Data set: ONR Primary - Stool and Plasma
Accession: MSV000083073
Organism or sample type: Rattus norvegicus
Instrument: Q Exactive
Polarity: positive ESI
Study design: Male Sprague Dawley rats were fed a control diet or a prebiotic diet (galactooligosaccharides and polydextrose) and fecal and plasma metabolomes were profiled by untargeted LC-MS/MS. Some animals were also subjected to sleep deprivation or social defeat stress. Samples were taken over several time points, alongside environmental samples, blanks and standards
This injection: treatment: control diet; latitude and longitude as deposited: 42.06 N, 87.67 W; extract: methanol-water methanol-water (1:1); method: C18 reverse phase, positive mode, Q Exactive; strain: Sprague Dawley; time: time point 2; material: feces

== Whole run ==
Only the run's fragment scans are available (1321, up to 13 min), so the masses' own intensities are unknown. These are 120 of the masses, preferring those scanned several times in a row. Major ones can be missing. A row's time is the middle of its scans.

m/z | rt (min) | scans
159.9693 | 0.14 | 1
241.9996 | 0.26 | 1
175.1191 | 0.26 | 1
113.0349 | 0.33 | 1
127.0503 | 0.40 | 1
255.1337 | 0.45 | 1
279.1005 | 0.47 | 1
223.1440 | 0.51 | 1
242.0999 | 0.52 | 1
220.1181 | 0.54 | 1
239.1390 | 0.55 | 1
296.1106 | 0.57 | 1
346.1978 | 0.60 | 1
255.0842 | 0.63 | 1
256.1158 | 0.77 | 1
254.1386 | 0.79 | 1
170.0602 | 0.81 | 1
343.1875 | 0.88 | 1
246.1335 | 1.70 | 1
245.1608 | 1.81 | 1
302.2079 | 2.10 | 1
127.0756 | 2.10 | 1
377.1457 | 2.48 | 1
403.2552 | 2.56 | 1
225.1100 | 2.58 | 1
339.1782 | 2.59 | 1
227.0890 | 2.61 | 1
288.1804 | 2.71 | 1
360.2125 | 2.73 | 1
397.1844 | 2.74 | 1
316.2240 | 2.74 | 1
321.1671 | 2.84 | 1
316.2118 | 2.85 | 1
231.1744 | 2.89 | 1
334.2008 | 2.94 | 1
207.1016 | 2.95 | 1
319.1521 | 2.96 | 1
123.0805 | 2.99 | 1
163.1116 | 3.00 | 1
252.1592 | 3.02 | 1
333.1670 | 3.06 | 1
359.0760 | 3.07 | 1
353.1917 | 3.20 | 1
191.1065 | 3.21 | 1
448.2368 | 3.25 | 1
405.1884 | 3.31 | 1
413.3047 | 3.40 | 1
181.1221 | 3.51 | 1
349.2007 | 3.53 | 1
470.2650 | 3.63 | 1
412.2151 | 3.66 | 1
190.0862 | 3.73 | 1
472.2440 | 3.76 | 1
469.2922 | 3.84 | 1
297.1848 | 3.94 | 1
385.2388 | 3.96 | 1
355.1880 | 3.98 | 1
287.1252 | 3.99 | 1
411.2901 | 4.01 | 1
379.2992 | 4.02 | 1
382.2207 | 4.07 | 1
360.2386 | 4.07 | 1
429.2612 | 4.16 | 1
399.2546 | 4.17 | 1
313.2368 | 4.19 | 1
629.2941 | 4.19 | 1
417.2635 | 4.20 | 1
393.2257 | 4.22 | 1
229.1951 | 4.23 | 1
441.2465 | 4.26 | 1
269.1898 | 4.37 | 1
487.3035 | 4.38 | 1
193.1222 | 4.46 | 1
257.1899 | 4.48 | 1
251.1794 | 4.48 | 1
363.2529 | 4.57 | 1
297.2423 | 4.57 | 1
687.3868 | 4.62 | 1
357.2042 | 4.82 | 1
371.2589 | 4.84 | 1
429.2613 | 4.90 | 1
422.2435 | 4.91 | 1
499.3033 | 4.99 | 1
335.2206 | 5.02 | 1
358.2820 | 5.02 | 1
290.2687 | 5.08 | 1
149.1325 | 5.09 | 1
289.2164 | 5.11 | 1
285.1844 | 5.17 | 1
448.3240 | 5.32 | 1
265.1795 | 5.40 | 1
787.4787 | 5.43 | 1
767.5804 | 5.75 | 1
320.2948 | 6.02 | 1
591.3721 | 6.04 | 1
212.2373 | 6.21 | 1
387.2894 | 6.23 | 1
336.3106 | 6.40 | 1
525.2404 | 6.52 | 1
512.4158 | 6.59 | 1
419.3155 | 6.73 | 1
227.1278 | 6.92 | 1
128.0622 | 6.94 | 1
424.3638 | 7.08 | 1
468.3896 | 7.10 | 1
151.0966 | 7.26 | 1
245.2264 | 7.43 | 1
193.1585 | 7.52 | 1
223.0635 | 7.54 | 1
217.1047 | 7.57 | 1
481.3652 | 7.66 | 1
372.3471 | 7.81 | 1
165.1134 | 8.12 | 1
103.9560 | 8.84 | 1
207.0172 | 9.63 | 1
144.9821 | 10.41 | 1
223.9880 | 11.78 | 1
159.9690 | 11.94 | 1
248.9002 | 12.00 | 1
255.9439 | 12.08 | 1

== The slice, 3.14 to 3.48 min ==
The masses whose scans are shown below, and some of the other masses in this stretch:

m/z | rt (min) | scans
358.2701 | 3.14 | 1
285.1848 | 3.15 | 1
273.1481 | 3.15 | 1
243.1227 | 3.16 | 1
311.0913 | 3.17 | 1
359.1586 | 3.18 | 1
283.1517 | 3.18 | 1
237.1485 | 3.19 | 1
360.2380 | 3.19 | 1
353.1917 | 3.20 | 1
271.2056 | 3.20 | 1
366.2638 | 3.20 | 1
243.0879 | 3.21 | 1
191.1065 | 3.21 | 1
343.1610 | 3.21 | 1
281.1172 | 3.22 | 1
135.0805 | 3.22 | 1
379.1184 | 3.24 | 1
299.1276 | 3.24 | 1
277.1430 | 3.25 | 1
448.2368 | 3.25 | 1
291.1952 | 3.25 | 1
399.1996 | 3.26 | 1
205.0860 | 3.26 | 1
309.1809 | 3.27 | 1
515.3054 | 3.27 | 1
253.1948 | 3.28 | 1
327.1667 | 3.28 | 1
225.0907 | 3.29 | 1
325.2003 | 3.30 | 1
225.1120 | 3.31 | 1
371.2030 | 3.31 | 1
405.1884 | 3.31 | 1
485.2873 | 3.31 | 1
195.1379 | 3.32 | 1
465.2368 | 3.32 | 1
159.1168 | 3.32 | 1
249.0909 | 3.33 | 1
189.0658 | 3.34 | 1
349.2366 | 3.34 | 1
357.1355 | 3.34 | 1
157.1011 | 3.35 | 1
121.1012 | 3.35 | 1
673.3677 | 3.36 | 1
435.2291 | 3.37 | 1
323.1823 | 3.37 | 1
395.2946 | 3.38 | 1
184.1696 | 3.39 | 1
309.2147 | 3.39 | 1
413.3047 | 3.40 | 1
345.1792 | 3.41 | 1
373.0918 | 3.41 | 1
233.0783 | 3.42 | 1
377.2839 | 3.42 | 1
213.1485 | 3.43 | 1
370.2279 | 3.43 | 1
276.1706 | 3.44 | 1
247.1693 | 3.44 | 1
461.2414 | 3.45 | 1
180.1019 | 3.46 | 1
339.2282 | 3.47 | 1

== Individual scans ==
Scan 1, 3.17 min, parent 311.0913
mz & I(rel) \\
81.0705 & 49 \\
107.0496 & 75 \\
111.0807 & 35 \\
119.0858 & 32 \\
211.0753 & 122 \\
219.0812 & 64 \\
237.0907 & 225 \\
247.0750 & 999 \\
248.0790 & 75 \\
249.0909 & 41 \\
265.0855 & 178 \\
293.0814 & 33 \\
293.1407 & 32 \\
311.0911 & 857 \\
C18H15O5+; most likely C18H14O5 as [M+H]+. No structure assigned.

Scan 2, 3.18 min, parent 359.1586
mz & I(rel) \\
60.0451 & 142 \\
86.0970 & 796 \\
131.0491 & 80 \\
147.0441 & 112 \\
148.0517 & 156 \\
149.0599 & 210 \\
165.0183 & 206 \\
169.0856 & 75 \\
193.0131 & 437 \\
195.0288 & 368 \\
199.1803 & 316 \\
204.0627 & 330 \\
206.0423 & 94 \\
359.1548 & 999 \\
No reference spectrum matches. No confident formula. By mass alone: 165.0183 C8H5O4+, 131.0491 C9H7O+, 86.0970 C5H12N+. Often a marker: 86.0970 (leucine or isoleucine immonium); isomers are possible.

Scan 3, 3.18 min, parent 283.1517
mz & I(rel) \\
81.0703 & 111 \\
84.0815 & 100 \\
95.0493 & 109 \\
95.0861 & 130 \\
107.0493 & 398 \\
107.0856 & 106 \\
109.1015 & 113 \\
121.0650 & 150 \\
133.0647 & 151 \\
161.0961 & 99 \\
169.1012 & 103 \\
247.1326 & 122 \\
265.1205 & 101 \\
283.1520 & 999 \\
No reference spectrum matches. No confident formula. By mass alone: 169.1012 C13H13+, 109.1015 C8H13+, 107.0856 C8H11+, 95.0861 C7H11+, 81.0703 C6H9+.

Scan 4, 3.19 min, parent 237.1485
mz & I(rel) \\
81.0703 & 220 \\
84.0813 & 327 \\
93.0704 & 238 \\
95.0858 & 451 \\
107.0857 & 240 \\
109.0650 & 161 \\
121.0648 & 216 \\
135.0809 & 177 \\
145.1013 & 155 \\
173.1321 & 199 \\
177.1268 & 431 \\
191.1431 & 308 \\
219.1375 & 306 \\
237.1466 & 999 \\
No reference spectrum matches. No confident formula. Losses from the precursor: H2O to 219.1375, CH2O2 to 191.1431, C2H4O2 to 177.1268, CH2O2 + H2O to 173.1321. By mass alone: 107.0857 C8H11+, 95.0858 C7H11+, 93.0704 C7H9+, 84.0813 C5H10N+, 81.0703 C6H9+. Often a marker: 84.0813 (lysine or pipecolate immonium); isomers are possible.

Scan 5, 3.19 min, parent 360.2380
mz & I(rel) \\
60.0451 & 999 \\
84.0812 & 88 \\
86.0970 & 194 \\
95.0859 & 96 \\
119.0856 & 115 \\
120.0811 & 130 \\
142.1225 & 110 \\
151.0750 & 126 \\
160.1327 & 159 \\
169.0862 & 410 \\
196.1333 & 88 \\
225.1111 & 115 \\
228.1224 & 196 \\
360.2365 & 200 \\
Ion formula probably C18H34NO6+.
Chance of each structure for C18H33NO6 [M+H]+: OCC1NC(C(O)CCCCC2CCCC3(CCCO3)O2)C(O)C1O 0.10; OCC1NC(C(O)CCCC2CCCC3(CCCCO3)O2)C(O)C1O 0.03; not listed 0.87

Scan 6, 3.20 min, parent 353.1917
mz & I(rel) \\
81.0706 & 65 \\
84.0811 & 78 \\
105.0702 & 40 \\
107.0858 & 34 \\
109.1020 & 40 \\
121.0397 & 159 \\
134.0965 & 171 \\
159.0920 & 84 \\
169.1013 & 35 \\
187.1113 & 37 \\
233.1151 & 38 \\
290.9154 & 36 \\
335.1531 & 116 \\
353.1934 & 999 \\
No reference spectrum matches. No confident formula. By mass alone: 169.1013 C13H13+, 134.0965 C9H12N+, 105.0702 C8H9+, 84.0811 C5H10N+, 81.0706 C6H9+. Often a marker: 84.0811 (lysine or pipecolate immonium); isomers are possible.

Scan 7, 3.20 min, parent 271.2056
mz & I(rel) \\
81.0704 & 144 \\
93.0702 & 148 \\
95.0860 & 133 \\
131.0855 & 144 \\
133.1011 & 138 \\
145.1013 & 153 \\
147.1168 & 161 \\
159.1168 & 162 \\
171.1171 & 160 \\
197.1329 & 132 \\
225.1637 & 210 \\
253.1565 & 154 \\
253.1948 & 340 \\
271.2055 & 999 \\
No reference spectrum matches. No confident formula. Losses from the precursor: H2O to 253.1948, C2H6O to 225.1637. By mass alone: 171.1171 C13H15+, 159.1168 C12H15+, 147.1168 C11H15+, 145.1013 C11H13+, 93.0702 C7H9+.

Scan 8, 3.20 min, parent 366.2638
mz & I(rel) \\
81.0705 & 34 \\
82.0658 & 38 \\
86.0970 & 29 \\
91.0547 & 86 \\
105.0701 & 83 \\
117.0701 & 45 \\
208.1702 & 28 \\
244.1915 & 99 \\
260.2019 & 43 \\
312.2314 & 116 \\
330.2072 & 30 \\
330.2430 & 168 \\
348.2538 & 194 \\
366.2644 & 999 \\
C21H36NO4+; most likely C21H35NO4 as [M+H]+. No structure assigned.

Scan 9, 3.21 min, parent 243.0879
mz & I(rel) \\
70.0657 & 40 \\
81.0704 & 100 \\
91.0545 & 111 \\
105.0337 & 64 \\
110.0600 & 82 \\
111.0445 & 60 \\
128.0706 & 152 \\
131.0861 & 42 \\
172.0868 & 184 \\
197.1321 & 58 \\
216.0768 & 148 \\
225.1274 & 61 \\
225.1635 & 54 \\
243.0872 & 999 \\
Composition C12H11N4O2+; not identified further. A better scan would help confirm this.

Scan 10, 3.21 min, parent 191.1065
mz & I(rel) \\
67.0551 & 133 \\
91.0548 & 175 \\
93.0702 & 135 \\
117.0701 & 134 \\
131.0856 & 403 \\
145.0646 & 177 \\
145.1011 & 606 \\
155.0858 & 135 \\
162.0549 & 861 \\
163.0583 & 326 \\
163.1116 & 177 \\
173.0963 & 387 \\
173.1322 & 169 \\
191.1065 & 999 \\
Composition C12H15O2+; not identified further.
Chance of each structure: CCC=Cc1oc(O)c2c1CCC=C2 as [M+H]+ 0.09; O=C1CC2CCC(=O)C2CC=CCCO1 as [M+H-H2O]+ 0.05; O=C(O)CCCCCCC1=CC=CC1=O as [M+H-H2O]+ (in silico) 0.04; not listed 0.82

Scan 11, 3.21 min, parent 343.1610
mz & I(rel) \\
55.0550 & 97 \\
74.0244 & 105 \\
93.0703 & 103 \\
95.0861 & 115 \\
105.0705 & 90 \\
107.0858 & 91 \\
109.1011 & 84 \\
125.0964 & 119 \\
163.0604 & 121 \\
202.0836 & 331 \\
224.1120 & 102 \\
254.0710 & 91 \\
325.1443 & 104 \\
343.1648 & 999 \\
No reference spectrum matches. Candidate ion formulas, none certain: C14H23N4O6+, score 0.73. Top candidate: [M+H]+ of C14H22N4O6. By mass alone: 163.0604 C6H11O5+, 125.0964 C8H13O+, 107.0858 C8H11+, 95.0861 C7H11+, 93.0703 C7H9+. Often a marker: 163.0604 (hexose oxonium); isomers are possible.

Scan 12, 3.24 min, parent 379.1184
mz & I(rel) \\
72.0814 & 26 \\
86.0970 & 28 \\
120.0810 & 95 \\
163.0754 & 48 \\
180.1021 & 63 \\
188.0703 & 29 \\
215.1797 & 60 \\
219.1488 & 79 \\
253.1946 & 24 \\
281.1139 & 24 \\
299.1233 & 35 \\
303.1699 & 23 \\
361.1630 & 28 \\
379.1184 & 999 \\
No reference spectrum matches. No confident formula. By mass alone: 120.0810 C8H10N+, 86.0970 C5H12N+, 72.0814 C4H10N+. Often a marker: 120.0810 (phenylalanine immonium), 86.0970 (leucine or isoleucine immonium); isomers are possible.

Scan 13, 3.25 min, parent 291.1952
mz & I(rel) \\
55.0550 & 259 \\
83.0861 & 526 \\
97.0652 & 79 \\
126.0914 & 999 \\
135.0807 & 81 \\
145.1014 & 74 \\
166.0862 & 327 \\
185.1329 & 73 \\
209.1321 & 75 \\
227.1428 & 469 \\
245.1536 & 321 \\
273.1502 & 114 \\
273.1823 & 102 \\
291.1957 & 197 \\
Composition C18H27O3+; not identified further. A better scan would help confirm this.

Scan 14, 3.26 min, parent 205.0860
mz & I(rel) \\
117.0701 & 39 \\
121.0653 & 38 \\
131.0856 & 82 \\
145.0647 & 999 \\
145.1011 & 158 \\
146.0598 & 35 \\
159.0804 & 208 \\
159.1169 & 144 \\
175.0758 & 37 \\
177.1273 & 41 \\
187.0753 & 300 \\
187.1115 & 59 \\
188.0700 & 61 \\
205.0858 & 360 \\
Composition C12H13O3+; not identified further.
Chance of each structure for C12H12O3 [M+H]+: 3-(3-oxo-1,2-dihydroinden-5-yl)propanoic acid, O=C(O)CCc1ccc2c(c1)C(=O)CC2 0.04; 2-(6-methyl-3-oxo-1,2-dihydroinden-1-yl)acetic acid, Cc1ccc2c(c1)C(CC(=O)O)CC2=O 0.04; 2-(5-methyl-3-oxo-1,2-dihydroinden-1-yl)acetic acid, Cc1ccc2c(c1)C(=O)CC2CC(=O)O 0.03; not listed 0.89

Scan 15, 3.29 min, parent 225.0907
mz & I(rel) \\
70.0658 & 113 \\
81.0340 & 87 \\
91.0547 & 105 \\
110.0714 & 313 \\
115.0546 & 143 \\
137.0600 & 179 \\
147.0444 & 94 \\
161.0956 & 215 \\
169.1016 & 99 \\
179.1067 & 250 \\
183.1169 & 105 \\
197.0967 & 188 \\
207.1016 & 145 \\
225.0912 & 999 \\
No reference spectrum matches. No confident formula. Losses from the precursor: CO to 197.0967, C6H6 to 147.0444. By mass alone: 169.1016 C13H13+, 137.0600 C8H9O2+, 115.0546 C9H7+, 110.0714 C5H8N3+, 91.0547 C7H7+. Often a marker: 110.0714 (histidine immonium), 91.0547 (benzyl or tropylium); isomers are possible.

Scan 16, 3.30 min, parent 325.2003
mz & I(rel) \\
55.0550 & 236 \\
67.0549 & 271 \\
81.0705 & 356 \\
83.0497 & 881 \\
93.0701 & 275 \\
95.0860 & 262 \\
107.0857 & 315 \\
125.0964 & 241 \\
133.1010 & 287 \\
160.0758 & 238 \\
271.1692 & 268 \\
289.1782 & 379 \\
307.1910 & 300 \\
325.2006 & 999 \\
Composition C18H29O5+; not identified further.

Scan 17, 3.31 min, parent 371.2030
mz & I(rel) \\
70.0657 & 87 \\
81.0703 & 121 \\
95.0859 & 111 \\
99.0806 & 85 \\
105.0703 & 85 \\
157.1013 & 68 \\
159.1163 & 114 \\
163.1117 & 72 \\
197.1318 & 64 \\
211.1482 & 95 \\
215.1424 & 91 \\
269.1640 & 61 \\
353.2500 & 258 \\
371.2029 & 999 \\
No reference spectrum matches. No confident formula. By mass alone: 105.0703 C8H9+, 99.0806 C6H11O+, 95.0859 C7H11+, 81.0703 C6H9+, 70.0657 C4H8N+. Often a marker: 70.0657 (proline immonium); isomers are possible.

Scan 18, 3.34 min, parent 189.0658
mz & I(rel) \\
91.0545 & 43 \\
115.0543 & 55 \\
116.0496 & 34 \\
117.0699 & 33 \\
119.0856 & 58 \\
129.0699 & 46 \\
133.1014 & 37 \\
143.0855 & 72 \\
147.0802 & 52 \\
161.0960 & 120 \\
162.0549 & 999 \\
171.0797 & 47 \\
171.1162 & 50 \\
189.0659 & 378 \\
C10H9N2O2+; most likely C10H8N2O2 as [M+H]+. No structure assigned.
Chance of each structure for C10H8N2O2 [M+H]+: 4-oxo-1H-quinoline-2-carboxamide, NC(=O)c1cc(=O)c2ccccc2[nH]1 0.09; 8-hydroxyquinoline-2-carboxamide, NC(=O)c1ccc2cccc(O)c2n1 0.07; not listed 0.84

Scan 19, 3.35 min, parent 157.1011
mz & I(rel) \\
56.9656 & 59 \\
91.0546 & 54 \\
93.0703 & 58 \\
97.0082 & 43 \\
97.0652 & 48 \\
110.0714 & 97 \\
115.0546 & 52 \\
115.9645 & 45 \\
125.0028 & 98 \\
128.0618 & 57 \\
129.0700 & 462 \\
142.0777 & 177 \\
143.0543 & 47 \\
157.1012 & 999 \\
Composition C12H13+; not identified further.

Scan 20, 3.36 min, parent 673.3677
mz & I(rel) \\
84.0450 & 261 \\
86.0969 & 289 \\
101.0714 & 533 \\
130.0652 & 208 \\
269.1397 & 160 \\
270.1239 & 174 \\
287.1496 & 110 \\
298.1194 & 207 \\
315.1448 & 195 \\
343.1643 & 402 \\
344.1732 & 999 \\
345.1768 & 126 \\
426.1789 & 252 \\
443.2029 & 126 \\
C32H49N8O8+; most likely C32H48N8O8 as [M+H]+. No structure assigned. Likely class: Polypeptides.

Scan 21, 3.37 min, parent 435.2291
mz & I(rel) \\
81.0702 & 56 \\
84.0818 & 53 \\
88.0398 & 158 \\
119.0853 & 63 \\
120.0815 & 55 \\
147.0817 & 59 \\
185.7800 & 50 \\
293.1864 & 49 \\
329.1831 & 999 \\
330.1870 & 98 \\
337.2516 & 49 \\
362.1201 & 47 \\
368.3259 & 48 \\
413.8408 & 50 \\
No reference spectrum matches. No confident formula. By mass alone: 120.0815 C8H10N+, 88.0398 C3H6NO2+, 81.0702 C6H9+.

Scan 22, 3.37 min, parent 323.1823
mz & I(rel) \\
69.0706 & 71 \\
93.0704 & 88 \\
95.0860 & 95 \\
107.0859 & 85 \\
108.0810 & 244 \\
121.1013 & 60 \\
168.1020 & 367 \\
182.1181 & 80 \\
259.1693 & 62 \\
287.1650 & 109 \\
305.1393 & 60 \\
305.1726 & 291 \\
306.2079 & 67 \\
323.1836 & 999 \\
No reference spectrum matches. No confident formula. Losses from the precursor: H2O to 305.1726. By mass alone: 121.1013 C9H13+, 108.0810 C7H10N+, 107.0859 C8H11+, 95.0860 C7H11+, 93.0704 C7H9+.

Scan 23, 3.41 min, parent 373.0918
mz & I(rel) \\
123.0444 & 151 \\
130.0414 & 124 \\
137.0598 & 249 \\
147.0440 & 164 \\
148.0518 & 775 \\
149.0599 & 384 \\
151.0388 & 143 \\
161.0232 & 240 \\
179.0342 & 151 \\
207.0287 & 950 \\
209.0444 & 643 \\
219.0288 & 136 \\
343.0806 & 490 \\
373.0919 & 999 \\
C19H17O8+; most likely C19H16O8 as [M+H]+. No structure assigned. Likely class: Coumarinolignans.
Chance of each structure for C19H16O8 [M+H]+: COc1c2c(cc3ccc(=O)oc13)OC(c1ccc(O)c(O)c1)C(CO)O2 0.14; COc1cc2ccc(=O)oc2c2c1OC(c1ccc(O)c(O)c1)C(CO)O2 (in silico) 0.05; COc1cc2ccc(=O)oc2c2c1OC(CO)C(c1ccc(O)c(O)c1)O2 (in silico) 0.03; not listed 0.78

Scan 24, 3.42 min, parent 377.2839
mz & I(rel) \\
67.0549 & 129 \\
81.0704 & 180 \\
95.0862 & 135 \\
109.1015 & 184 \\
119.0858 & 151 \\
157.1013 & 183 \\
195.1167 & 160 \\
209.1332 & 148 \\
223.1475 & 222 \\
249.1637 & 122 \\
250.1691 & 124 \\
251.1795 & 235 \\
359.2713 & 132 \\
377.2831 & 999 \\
Composition C27H37O+; not identified further. Likely class: Steroids and steroid derivatives.
Chance of each structure for C27H40O3 [M+H-2H2O]+: Calcipotriol, C=C1C(=CC=C2CCCC3(C)C2CCC3C(C)C=CC(O)C2CC2)CC(O)CC1O 0.37; CC(C=CC(O)C1CC1)C1CCC2C3=CC=C4CC(O)CC(O)C4(C)C3CCC21C 0.16; not listed 0.47

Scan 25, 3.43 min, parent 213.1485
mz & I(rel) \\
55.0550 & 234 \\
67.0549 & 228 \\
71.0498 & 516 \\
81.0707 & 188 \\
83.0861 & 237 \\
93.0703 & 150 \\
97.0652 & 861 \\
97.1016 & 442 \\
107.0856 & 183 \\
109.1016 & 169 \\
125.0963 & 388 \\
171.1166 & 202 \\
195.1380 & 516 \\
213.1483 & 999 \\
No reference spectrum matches. No confident formula. Losses from the precursor: H2O to 195.1380. By mass alone: 125.0963 C8H13O+, 97.1016 C7H13+, 97.0652 C6H9O+, 83.0861 C6H11+, 71.0498 C4H7O+.

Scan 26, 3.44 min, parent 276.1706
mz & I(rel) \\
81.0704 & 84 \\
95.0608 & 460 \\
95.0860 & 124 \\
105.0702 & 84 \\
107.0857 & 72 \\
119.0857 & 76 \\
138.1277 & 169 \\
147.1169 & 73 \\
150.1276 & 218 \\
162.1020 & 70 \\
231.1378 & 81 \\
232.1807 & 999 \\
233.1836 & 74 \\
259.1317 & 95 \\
Composition C15H22N3O2+; not identified further.
Chance of each structure for C15H21N3O2 [M+H]+: CCCCCc1cccn1C(Cc1cnc[nH]1)C(=O)O (in silico) 0.12; not listed 0.88

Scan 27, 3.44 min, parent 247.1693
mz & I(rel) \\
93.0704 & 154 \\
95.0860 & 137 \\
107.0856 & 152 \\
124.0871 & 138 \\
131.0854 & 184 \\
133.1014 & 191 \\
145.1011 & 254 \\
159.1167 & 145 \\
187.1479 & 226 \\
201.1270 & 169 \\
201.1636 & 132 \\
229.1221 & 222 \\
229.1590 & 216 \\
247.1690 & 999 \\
The ion at 124.0871 would be the monomer if this is a proton-bound dimer. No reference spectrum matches. No confident formula. Losses from the precursor: H2O to 229.1590, CH2O2 to 201.1636, C2H6O to 201.1270, C2H4O2 to 187.1479. By mass alone: 145.1011 C11H13+, 133.1014 C10H13+, 131.0854 C10H11+, 107.0856 C8H11+, 93.0704 C7H9+.

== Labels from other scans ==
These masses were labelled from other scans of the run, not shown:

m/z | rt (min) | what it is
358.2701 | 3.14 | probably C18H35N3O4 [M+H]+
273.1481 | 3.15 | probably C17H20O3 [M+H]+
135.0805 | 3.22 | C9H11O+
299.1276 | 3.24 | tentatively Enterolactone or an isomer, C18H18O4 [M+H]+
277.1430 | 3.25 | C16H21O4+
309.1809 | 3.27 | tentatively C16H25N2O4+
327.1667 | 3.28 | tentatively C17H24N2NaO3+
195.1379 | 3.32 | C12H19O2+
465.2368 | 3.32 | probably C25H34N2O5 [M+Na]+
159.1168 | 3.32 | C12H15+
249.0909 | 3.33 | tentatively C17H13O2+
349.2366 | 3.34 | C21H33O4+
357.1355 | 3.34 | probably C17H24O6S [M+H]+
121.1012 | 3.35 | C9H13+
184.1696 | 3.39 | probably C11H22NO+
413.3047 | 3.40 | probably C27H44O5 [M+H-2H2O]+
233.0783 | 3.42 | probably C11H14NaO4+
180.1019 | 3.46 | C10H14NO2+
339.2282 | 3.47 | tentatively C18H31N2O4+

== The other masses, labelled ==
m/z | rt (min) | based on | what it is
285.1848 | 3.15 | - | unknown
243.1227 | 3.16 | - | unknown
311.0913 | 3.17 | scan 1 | probably C18H14O5 [M+H]+
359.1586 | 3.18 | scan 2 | unknown
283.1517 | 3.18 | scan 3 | unknown
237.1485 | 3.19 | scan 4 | unknown
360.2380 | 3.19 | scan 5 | tentatively C18H34NO6+
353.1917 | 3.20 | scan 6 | unknown
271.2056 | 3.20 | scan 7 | unknown
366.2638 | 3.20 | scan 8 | probably C21H35NO4 [M+H]+
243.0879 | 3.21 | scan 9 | probably C12H11N4O2+
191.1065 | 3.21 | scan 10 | C12H15O2+
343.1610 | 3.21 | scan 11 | unknown
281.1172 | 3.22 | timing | probably [M+H-H2O]+ of the molecule that gives 299.1276 (tentatively Enterolactone or an isomer)
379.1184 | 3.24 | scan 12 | unknown
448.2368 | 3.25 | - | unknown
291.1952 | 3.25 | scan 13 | probably C18H27O3+
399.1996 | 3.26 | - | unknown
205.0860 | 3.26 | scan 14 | C12H13O3+
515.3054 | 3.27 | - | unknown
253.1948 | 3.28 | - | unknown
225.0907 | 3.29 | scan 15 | unknown
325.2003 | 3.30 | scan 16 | C18H29O5+
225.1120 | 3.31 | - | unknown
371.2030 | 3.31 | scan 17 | unknown
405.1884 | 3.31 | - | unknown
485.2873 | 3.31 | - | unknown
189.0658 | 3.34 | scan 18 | probably C10H8N2O2 [M+H]+
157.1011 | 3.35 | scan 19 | C12H13+
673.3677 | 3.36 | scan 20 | probably C32H48N8O8 [M+H]+
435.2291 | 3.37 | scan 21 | unknown
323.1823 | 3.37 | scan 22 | unknown
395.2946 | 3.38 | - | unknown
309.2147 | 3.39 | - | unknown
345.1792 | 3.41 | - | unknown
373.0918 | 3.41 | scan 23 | probably C19H16O8 [M+H]+
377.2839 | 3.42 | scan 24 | C27H37O+
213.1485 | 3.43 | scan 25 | unknown
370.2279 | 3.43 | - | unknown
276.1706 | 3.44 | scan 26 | C15H22N3O2+
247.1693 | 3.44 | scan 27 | unknown
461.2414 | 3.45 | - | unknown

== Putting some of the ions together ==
- At 3.24 min, 2 masses probably come from one molecule, tentatively Enterolactone or an isomer (C18H18O4): 299.1276 [M+H]+ and 281.1172 [M+H-H2O]+.